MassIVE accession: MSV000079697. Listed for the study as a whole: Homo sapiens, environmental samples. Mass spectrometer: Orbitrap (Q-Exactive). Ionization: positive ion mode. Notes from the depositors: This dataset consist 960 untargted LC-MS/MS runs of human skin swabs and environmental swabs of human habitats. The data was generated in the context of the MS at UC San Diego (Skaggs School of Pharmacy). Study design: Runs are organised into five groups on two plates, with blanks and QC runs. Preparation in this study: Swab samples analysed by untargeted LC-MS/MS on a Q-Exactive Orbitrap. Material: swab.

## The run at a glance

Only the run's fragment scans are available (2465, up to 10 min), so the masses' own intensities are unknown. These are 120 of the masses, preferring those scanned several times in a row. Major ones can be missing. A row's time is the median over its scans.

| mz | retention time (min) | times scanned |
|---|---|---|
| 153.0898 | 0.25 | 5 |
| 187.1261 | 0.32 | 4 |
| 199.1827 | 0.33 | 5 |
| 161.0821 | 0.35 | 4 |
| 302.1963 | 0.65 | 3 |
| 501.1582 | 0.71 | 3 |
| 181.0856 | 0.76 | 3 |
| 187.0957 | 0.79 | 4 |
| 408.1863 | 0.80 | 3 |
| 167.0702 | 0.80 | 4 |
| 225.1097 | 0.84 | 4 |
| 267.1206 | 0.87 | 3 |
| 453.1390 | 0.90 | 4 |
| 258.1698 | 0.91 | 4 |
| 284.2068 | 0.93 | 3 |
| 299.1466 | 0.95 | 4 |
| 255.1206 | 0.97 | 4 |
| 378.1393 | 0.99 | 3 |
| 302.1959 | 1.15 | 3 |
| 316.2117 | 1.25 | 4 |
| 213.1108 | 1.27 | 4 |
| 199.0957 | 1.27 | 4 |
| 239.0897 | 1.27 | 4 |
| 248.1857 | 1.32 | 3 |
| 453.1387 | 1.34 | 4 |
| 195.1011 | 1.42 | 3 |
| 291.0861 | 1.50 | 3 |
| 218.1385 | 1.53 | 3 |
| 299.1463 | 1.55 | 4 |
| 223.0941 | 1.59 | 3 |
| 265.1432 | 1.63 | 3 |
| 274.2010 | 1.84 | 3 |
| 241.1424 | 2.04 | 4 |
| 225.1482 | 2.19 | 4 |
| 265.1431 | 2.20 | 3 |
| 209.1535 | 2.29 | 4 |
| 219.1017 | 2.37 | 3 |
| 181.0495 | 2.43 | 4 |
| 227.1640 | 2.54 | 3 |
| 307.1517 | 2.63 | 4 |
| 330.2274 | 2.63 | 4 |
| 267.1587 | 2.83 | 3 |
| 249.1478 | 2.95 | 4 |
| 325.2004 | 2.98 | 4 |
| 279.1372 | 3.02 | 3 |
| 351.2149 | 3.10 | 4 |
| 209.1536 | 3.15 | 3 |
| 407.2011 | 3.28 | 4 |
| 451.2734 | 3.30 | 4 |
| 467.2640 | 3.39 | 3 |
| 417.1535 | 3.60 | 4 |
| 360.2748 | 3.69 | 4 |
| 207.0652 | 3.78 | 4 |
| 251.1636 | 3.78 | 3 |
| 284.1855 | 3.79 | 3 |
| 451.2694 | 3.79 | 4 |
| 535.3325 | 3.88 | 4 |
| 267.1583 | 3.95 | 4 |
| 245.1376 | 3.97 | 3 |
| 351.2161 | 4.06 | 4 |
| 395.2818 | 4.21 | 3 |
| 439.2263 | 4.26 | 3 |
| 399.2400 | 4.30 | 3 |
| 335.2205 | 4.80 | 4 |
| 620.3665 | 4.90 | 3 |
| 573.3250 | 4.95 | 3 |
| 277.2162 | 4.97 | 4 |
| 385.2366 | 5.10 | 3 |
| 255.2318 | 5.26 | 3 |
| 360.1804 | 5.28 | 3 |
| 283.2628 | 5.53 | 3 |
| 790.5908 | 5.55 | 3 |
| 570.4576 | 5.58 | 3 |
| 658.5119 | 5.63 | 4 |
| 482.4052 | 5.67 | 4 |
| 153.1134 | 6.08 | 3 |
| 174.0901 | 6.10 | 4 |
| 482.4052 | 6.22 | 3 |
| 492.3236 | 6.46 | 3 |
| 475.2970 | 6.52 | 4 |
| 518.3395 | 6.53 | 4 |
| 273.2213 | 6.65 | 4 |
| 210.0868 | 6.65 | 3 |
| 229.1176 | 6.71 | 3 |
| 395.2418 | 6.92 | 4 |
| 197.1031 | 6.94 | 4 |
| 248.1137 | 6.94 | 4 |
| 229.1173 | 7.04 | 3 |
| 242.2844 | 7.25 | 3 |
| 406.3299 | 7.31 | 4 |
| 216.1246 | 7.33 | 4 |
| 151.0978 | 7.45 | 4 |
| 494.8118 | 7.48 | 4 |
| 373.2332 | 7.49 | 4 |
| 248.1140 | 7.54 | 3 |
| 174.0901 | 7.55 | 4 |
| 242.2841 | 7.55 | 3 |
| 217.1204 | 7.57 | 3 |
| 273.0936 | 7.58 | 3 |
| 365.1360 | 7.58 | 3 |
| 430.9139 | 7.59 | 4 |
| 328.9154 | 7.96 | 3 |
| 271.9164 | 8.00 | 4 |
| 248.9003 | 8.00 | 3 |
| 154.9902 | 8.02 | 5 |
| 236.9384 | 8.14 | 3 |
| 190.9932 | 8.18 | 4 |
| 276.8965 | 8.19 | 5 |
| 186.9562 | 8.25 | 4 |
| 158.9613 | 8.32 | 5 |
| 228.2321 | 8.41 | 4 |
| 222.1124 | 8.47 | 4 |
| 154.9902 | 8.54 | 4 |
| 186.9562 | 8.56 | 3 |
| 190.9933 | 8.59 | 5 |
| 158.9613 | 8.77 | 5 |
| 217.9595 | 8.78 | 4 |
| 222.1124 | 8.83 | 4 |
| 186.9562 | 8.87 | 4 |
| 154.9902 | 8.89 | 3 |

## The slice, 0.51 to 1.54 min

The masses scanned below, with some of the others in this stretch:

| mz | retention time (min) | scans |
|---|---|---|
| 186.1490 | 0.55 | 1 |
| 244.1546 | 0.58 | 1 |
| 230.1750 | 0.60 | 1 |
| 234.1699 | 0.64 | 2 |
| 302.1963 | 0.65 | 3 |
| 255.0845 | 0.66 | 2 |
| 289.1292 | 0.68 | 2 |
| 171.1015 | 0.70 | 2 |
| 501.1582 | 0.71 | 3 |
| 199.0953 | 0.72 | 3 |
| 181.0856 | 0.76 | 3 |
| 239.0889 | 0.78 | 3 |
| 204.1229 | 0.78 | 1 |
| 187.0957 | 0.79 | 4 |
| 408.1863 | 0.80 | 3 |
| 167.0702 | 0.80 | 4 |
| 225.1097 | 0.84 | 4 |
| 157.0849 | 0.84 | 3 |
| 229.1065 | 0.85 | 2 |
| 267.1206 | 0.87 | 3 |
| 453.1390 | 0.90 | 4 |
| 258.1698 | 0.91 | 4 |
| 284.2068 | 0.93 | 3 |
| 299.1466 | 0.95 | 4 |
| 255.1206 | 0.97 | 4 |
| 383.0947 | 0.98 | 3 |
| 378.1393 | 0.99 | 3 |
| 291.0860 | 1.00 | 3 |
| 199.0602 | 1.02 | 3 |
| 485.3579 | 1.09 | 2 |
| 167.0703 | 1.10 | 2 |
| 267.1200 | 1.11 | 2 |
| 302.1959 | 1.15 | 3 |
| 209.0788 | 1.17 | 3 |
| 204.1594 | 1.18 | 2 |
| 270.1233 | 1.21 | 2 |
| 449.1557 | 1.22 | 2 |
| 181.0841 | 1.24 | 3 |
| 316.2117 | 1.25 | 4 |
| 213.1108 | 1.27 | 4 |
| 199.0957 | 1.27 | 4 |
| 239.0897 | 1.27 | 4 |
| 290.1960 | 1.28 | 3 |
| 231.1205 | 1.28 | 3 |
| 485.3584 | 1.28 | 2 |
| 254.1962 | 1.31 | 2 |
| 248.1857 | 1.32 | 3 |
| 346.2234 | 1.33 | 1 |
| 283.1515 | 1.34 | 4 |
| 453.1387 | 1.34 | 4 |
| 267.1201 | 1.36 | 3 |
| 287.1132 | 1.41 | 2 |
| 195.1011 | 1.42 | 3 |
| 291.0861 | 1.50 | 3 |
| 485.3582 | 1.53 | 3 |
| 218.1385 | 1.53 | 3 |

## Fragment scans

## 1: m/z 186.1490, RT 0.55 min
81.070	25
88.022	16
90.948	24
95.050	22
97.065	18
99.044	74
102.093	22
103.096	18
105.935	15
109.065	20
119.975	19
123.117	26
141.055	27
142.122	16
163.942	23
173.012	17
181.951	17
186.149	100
The ion is C10H20NO2+.

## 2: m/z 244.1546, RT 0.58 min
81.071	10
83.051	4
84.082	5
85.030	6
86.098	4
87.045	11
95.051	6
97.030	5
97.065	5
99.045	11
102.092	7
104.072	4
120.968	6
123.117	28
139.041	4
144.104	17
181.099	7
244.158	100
Low-mass fragments fit 123.117 C9H15+, 102.092 C5H12NO+, 99.045 C5H7O2+, 97.065 C6H9O+, 87.045 C4H7O2+.

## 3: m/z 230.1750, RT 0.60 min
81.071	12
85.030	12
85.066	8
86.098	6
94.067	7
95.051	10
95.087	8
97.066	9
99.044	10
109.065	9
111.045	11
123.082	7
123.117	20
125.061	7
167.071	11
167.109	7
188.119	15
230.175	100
The ion is C12H24NO3+.

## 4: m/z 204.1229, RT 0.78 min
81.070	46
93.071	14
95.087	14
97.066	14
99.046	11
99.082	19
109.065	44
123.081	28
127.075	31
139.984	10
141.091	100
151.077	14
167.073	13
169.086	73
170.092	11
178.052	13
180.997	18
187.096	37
Ion C9H18NO4+, likely [M+NH4]+ of C9H14O4; structure open. Estimated probability 0.90.
Peak formulas, by exact mass: 81.070 C6H9+; 109.065 C7H9O+; 127.075 C7H11O2+; 141.091 C8H13O2+; 169.086 C9H13O3+; 187.096 C9H15O4+

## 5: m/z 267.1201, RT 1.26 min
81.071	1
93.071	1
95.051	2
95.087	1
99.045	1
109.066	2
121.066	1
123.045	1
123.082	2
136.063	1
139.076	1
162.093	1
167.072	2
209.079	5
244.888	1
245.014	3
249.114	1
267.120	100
Best ion formula, uncertain: C12H20NaO5+.

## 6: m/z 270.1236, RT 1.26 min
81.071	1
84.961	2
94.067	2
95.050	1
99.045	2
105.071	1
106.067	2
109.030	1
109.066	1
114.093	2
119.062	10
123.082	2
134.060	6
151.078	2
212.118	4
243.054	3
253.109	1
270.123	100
Ion C15H16N3O2+, likely [M+H]+ of C15H15N3O2; structure open.

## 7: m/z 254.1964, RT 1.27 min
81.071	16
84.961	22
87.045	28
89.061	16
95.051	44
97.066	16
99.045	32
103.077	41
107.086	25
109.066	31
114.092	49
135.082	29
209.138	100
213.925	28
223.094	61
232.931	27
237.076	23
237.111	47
Best ion formula, uncertain: C11H28NO5+. This scan alone may not settle the call.

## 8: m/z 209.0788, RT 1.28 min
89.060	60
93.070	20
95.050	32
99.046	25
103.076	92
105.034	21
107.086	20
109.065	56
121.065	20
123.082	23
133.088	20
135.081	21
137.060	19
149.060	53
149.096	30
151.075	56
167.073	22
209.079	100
Ion C9H14NaO4+, likely [M+Na]+ of C9H14O4; structure open. This scan alone may not settle the call. Estimated probability 0.74.
Peak formulas, by exact mass: 89.060 C4H9O2+; 93.070 C7H9+; 95.050 C6H7O+; 103.076 C5H11O2+; 105.034 C7H5O+; 107.086 C8H11+; 109.065 C7H9O+; 121.065 C8H9O+; 137.060 C8H9O2+; 149.060 C9H9O2+; 151.075 C9H11O2+; 209.079 C9H14NaO4+ (precursor)

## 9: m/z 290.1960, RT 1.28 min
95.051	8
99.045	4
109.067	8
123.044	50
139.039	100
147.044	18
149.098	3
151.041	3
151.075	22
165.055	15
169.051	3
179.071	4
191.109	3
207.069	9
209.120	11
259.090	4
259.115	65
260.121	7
Best ion formula, uncertain: C14H28NO5+. This scan alone may not settle the call. Estimated probability 0.80.
Peak formulas, by exact mass: 123.044 C7H7O2+; 139.039 C7H7O3+; 147.044 C9H7O2+; 151.075 C9H11O2+

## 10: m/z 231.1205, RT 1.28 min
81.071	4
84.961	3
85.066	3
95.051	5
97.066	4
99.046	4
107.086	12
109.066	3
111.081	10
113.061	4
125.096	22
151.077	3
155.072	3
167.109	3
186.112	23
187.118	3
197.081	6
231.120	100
The ion is C9H20NaO5+. Another ion of the same compound would help confirm this.

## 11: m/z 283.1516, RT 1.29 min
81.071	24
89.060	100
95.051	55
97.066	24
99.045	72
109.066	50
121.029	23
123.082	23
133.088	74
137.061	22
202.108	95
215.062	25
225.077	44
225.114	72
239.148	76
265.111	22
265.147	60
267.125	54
Low-mass fragments fit 89.060 C4H9O2+. Often a marker: 89.060 (polyethylene glycol unit); isomers are possible.

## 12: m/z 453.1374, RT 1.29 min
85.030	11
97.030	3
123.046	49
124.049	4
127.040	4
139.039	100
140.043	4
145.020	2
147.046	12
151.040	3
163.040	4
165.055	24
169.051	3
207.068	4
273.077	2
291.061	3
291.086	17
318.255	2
Ion C21H25O11+, likely [M+H]+ of C21H24O11; structure open. Estimated probability 0.85. Class: Flavonoids. This scan alone may not settle the call.
Peak formulas, by exact mass: 139.039 C7H7O3+; 165.055 C9H9O3+; 291.086 C15H15O6+
Structure candidates for C21H24O11 [M+H]+, most likely first: Catechin-5-O-glucoside, OCC1OC(Oc2cc(O)cc3c2CC(O)C(c2ccc(O)c(O)c2)O3)C(O)C(O)C1O 16%; Catechin 7-O-glucopyranoside, OCC1OC(Oc2cc(O)c3c(c2)OC(c2ccc(O)c(O)c2)C(O)C3)C(O)C(O)C1O 15%; Catechin 3-O-glucose, OCC1OC(OC2Cc3c(O)cc(O)cc3OC2c2ccc(O)c(O)c2)C(O)C(O)C1O 6%; OCC1OC(CO)(OC2Cc3c(O)cc(O)cc3OC2c2ccc(O)c(O)c2)C(O)C1O 4%; Catechin 3'-glucoside, OCC1OC(Oc2cc(C3Oc4cc(O)cc(O)c4CC3O)ccc2O)C(O)C(O)C1O 4%; something else 55%

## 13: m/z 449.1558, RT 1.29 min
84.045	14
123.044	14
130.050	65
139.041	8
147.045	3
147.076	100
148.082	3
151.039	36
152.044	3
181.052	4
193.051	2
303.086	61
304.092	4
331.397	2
Ion C21H25N2O9+, likely [M+H]+ of C21H24N2O9; structure open. Estimated probability 0.88.
Peak formulas, by exact mass: 84.045 C4H6NO+; 123.044 C7H7O2+; 130.050 C5H8NO3+; 147.076 C5H11N2O3+; 151.039 C8H7O3+; 303.086 C16H15O6+
Structure candidates for C21H24N2O9 [M+H]+, most likely first: NC(=O)CCC(NCc1c(O)cc(O)c2c1OC(c1ccc(O)c(O)c1)C(O)C2)C(=O)O (in silico) 15%; something else 85%

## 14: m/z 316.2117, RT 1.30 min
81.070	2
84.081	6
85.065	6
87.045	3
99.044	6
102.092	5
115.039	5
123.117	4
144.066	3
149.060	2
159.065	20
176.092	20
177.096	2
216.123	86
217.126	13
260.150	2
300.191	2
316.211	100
Tentatively COC(=O)CCC(=O)OCCN1C(C)(C)CC(O)CC1(C)C (C16H29NO5, [M+H]+). Estimated probability 0.65.
Peak formulas, by exact mass: 84.081 C5H10N+; 85.065 C5H9O+; 99.044 C5H7O2+; 102.092 C5H12NO+; 115.039 C5H7O3+; 123.117 C9H15+; 159.065 C7H11O4+; 176.092 C7H14NO4+; 216.123 C10H18NO4+; 316.211 C16H30NO5+ (precursor)
Structure candidates for C16H29NO5 [M+H]+, most likely first: COC(=O)CCC(=O)OCCN1C(C)(C)CC(O)CC1(C)C 65%; C=C(CC(=O)OC)OOCCN1C(C)(C)CC(O)CC1(C)C 6%; COC(=O)CCC(=O)OCCN1C(C)(C)CCC(O)C1(C)C 3%; something else 26%

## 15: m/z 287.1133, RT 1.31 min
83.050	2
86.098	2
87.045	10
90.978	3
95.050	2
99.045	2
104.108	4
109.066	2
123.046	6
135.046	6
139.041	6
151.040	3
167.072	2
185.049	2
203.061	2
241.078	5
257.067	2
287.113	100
No annotation.

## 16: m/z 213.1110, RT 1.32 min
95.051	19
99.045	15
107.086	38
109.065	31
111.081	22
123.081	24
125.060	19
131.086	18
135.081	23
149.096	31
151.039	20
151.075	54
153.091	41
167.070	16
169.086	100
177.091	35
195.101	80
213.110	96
Losses from the precursor: H2O to 195.101, 2 H2O to 177.091, C2H6O to 167.070, C2H4O2 to 153.091. Candidate ion formulas, none certain: C11H17O4+ 0.88. Under C11H17O4+: assigned ions: 195.101 C11H15O3+, 177.091 C11H13O2+, 169.086 C9H13O3+, 167.070 C9H11O3+, 153.091 C9H13O2+, 151.075 C9H11O2+, 151.039 C8H7O3+, 131.086 C10H11+, 125.060 C7H9O2+, 111.081 C7H11O+, 109.065 C7H9O+, 107.086 C8H11+, 99.045 C5H7O2+.

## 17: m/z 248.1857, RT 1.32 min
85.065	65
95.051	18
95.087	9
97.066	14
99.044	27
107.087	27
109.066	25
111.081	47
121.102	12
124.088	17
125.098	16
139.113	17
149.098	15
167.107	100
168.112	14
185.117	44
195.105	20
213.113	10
Ion C12H26NO4+, likely [M+NH4]+ of C12H22O4; structure open. Estimated probability 0.83.
Peak formulas, by exact mass: 85.065 C5H9O+; 97.066 C6H9O+; 99.044 C5H7O2+; 111.081 C7H11O+; 167.107 C10H15O2+; 185.117 C10H17O3+

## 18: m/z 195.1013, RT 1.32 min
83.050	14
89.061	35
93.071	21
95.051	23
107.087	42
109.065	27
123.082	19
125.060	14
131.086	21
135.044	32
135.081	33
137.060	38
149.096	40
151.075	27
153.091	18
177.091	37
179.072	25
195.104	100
Losses from the precursor: H2O to 177.091, C2H2O to 153.091, CH2O2 + H2O to 131.086. Low-mass fragments fit 131.086 C10H11+, 125.060 C7H9O2+, 109.065 C7H9O+, 83.050 C5H7O+.

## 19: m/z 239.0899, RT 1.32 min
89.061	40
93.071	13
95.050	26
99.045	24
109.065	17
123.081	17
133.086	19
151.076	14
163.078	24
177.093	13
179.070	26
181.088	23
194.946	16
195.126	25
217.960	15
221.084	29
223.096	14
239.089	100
Best ion formula, uncertain: C10H16NaO5+. This scan alone may not settle the call.

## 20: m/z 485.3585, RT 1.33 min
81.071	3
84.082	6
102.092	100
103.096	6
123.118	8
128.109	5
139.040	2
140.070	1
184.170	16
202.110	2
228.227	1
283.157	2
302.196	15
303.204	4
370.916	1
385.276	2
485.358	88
Likely CC1(C)CC(OC(=O)CCC(=O)OC2CC(C)(C)N(CCO)C(C)(C)C2)CC(C)(C)N1CCO (C26H48N2O6, [M+H]+). Estimated probability 0.72. Class: Piperidines.
Peak formulas, by exact mass: 102.092 C5H12NO+; 184.170 C11H22NO+ (*C1CC(C)(C)N(CCO)C(C)(C)C1); 302.196 C15H28NO5+ (*OC(=O)CCC(=O)OC1CC(C)(C)N(CCO)C(C)(C)C1); 485.358 C26H49N2O6+ (precursor)
Structure candidates for C26H48N2O6 [M+H]+, most likely first: CC1(C)CC(OC(=O)CCC(=O)OC2CC(C)(C)N(CCO)C(C)(C)C2)CC(C)(C)N1CCO 72%; CCON1C(C)(C)CC(OC(=O)CCC(=O)OC2CC(C)(C)N(OCC)C(C)(C)C2)CC1(C)C 4%; something else 24%

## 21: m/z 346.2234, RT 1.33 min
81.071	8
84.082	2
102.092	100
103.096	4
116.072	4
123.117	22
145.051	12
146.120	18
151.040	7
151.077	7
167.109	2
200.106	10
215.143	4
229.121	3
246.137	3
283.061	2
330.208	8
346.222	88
Ion C17H32NO6+, likely [M+H]+ of C17H31NO6; structure open. This scan alone may not settle the call. Estimated probability 0.80.
Peak formulas, by exact mass: 102.092 C5H12NO+; 116.072 C5H10NO2+; 123.117 C9H15+; 145.051 C9H7NO+•; 215.143 C15H19O+; 346.222 C17H32NO6+ (precursor)
Structure candidates for C17H31NO6 [M+H]+, most likely first: CC1(C)CC(OC(=O)CCC(=O)OCCO)CC(C)(C)N1CCO (in silico) 11%; CC1(C)CC(OCCOC(=O)CCC(=O)O)CC(C)(C)N1CCO (in silico) 4%; something else 85%

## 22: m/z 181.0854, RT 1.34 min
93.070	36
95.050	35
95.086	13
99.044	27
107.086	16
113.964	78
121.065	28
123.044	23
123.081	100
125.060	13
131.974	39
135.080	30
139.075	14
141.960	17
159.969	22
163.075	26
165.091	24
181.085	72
Best ion formula, uncertain: C10H13O3+. Estimated probability 0.67.
Peak formulas, by exact mass: 93.070 C7H9+; 95.050 C6H7O+; 95.086 C7H11+; 99.044 C5H7O2+; 107.086 C8H11+; 121.065 C8H9O+; 123.044 C7H7O2+; 125.060 C7H9O2+; 139.075 C8H11O2+; 163.075 C10H11O2+; 181.085 C10H13O3+ (precursor)

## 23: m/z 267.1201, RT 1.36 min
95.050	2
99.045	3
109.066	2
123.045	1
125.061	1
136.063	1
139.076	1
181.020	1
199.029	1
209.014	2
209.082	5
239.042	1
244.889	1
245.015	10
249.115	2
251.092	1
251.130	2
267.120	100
Best ion formula, uncertain: C12H20NaO5+. This scan alone may not settle the call.

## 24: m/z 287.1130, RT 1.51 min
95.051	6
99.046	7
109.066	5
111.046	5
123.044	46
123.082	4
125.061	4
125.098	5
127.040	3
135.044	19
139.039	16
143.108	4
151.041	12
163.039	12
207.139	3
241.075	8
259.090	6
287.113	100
Best ion formula, uncertain: C13H19O7+. Estimated probability 0.77.
Peak formulas, by exact mass: 123.044 C7H7O2+; 125.061 C7H9O2+; 127.040 C6H7O3+; 135.044 C8H7O2+; 139.039 C7H7O3+; 287.113 C13H19O7+ (precursor)

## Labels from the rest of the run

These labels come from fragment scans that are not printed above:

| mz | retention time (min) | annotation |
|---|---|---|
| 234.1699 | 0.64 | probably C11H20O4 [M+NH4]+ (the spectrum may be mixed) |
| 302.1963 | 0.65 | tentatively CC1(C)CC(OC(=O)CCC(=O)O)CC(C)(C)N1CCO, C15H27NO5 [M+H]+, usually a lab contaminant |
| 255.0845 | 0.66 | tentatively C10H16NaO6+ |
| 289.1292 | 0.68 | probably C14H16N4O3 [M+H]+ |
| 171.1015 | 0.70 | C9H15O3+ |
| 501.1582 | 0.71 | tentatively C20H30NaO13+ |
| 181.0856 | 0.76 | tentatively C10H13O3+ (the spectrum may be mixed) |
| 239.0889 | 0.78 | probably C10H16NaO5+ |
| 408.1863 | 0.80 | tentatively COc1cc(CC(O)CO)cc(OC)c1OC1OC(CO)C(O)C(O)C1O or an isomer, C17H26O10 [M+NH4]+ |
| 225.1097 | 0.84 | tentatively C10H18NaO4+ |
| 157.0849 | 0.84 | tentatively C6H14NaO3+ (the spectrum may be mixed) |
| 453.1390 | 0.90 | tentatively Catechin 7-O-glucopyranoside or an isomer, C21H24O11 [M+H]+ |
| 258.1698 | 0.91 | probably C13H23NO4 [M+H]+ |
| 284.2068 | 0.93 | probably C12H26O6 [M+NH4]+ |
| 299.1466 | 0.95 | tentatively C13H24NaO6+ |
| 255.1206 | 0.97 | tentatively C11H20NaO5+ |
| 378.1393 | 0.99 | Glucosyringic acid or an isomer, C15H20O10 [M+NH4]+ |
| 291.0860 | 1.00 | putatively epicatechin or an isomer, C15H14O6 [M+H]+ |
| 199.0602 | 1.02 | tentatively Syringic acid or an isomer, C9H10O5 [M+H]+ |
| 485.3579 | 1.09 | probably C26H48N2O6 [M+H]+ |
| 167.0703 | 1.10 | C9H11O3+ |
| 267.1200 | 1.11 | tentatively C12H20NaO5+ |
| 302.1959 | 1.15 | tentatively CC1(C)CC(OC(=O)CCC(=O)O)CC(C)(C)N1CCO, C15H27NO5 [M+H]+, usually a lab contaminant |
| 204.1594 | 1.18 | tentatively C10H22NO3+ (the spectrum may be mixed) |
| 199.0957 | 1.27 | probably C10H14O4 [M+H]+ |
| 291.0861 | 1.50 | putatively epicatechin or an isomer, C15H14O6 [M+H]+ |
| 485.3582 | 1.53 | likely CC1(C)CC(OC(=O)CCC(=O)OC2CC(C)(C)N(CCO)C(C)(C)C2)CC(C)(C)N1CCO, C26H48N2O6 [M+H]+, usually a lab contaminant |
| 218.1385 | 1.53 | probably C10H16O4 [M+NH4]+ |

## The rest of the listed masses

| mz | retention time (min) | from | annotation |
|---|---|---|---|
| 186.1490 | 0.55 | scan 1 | probably C10H20NO2+ |
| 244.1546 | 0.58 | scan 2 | unknown |
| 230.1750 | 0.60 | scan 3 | probably C12H24NO3+ |
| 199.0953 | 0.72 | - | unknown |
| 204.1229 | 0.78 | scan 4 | probably C9H14O4 [M+NH4]+ |
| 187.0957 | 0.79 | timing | probably [M+H]+ of the molecule that gives 204.1229 (C9H14O4) |
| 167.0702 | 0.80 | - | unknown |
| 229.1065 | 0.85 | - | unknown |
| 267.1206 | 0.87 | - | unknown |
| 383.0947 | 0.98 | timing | probably [M+Na]+ of the molecule that gives 378.1393 (Glucosyringic acid or an isomer) |
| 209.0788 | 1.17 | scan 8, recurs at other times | probably C9H14O4 [M+Na]+ (perhaps background, or a peak's tail) |
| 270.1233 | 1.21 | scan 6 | probably C15H15N3O2 [M+H]+ |
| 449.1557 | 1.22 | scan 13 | probably C21H24N2O9 [M+H]+ |
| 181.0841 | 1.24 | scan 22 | tentatively C10H13O3+ |
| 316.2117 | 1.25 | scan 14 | tentatively COC(=O)CCC(=O)OCCN1C(C)(C)CC(O)CC1(C)C, C16H29NO5 [M+H]+, usually a lab contaminant |
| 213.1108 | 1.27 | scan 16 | unknown |
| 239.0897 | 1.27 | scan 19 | tentatively C10H16NaO5+ |
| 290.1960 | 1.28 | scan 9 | tentatively C14H28NO5+ |
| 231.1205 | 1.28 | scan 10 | probably C9H20NaO5+ |
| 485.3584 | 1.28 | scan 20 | likely CC1(C)CC(OC(=O)CCC(=O)OC2CC(C)(C)N(CCO)C(C)(C)C2)CC(C)(C)N1CCO, C26H48N2O6 [M+H]+, usually a lab contaminant |
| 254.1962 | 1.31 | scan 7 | tentatively C11H28NO5+ |
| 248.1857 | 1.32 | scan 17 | probably C12H22O4 [M+NH4]+ |
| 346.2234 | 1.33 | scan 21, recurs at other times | probably C17H31NO6 [M+H]+ (perhaps background, or a peak's tail) |
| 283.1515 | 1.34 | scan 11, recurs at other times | unknown (perhaps background, or a peak's tail) |
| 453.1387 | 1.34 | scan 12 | probably C21H24O11 [M+H]+ |
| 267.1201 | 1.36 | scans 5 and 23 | tentatively C12H20NaO5+ |
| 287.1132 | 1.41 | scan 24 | tentatively C13H19O7+ |
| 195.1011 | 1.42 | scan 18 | unknown |

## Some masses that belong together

- At 0.78 min, 2 masses probably come from one molecule, C9H14O4: 204.1229 [M+NH4]+ and 187.0957 [M+H]+.
- At 0.99 min, 2 masses probably come from one molecule, Glucosyringic acid or an isomer (C15H20O10): 378.1393 [M+NH4]+ and 383.0947 [M+Na]+.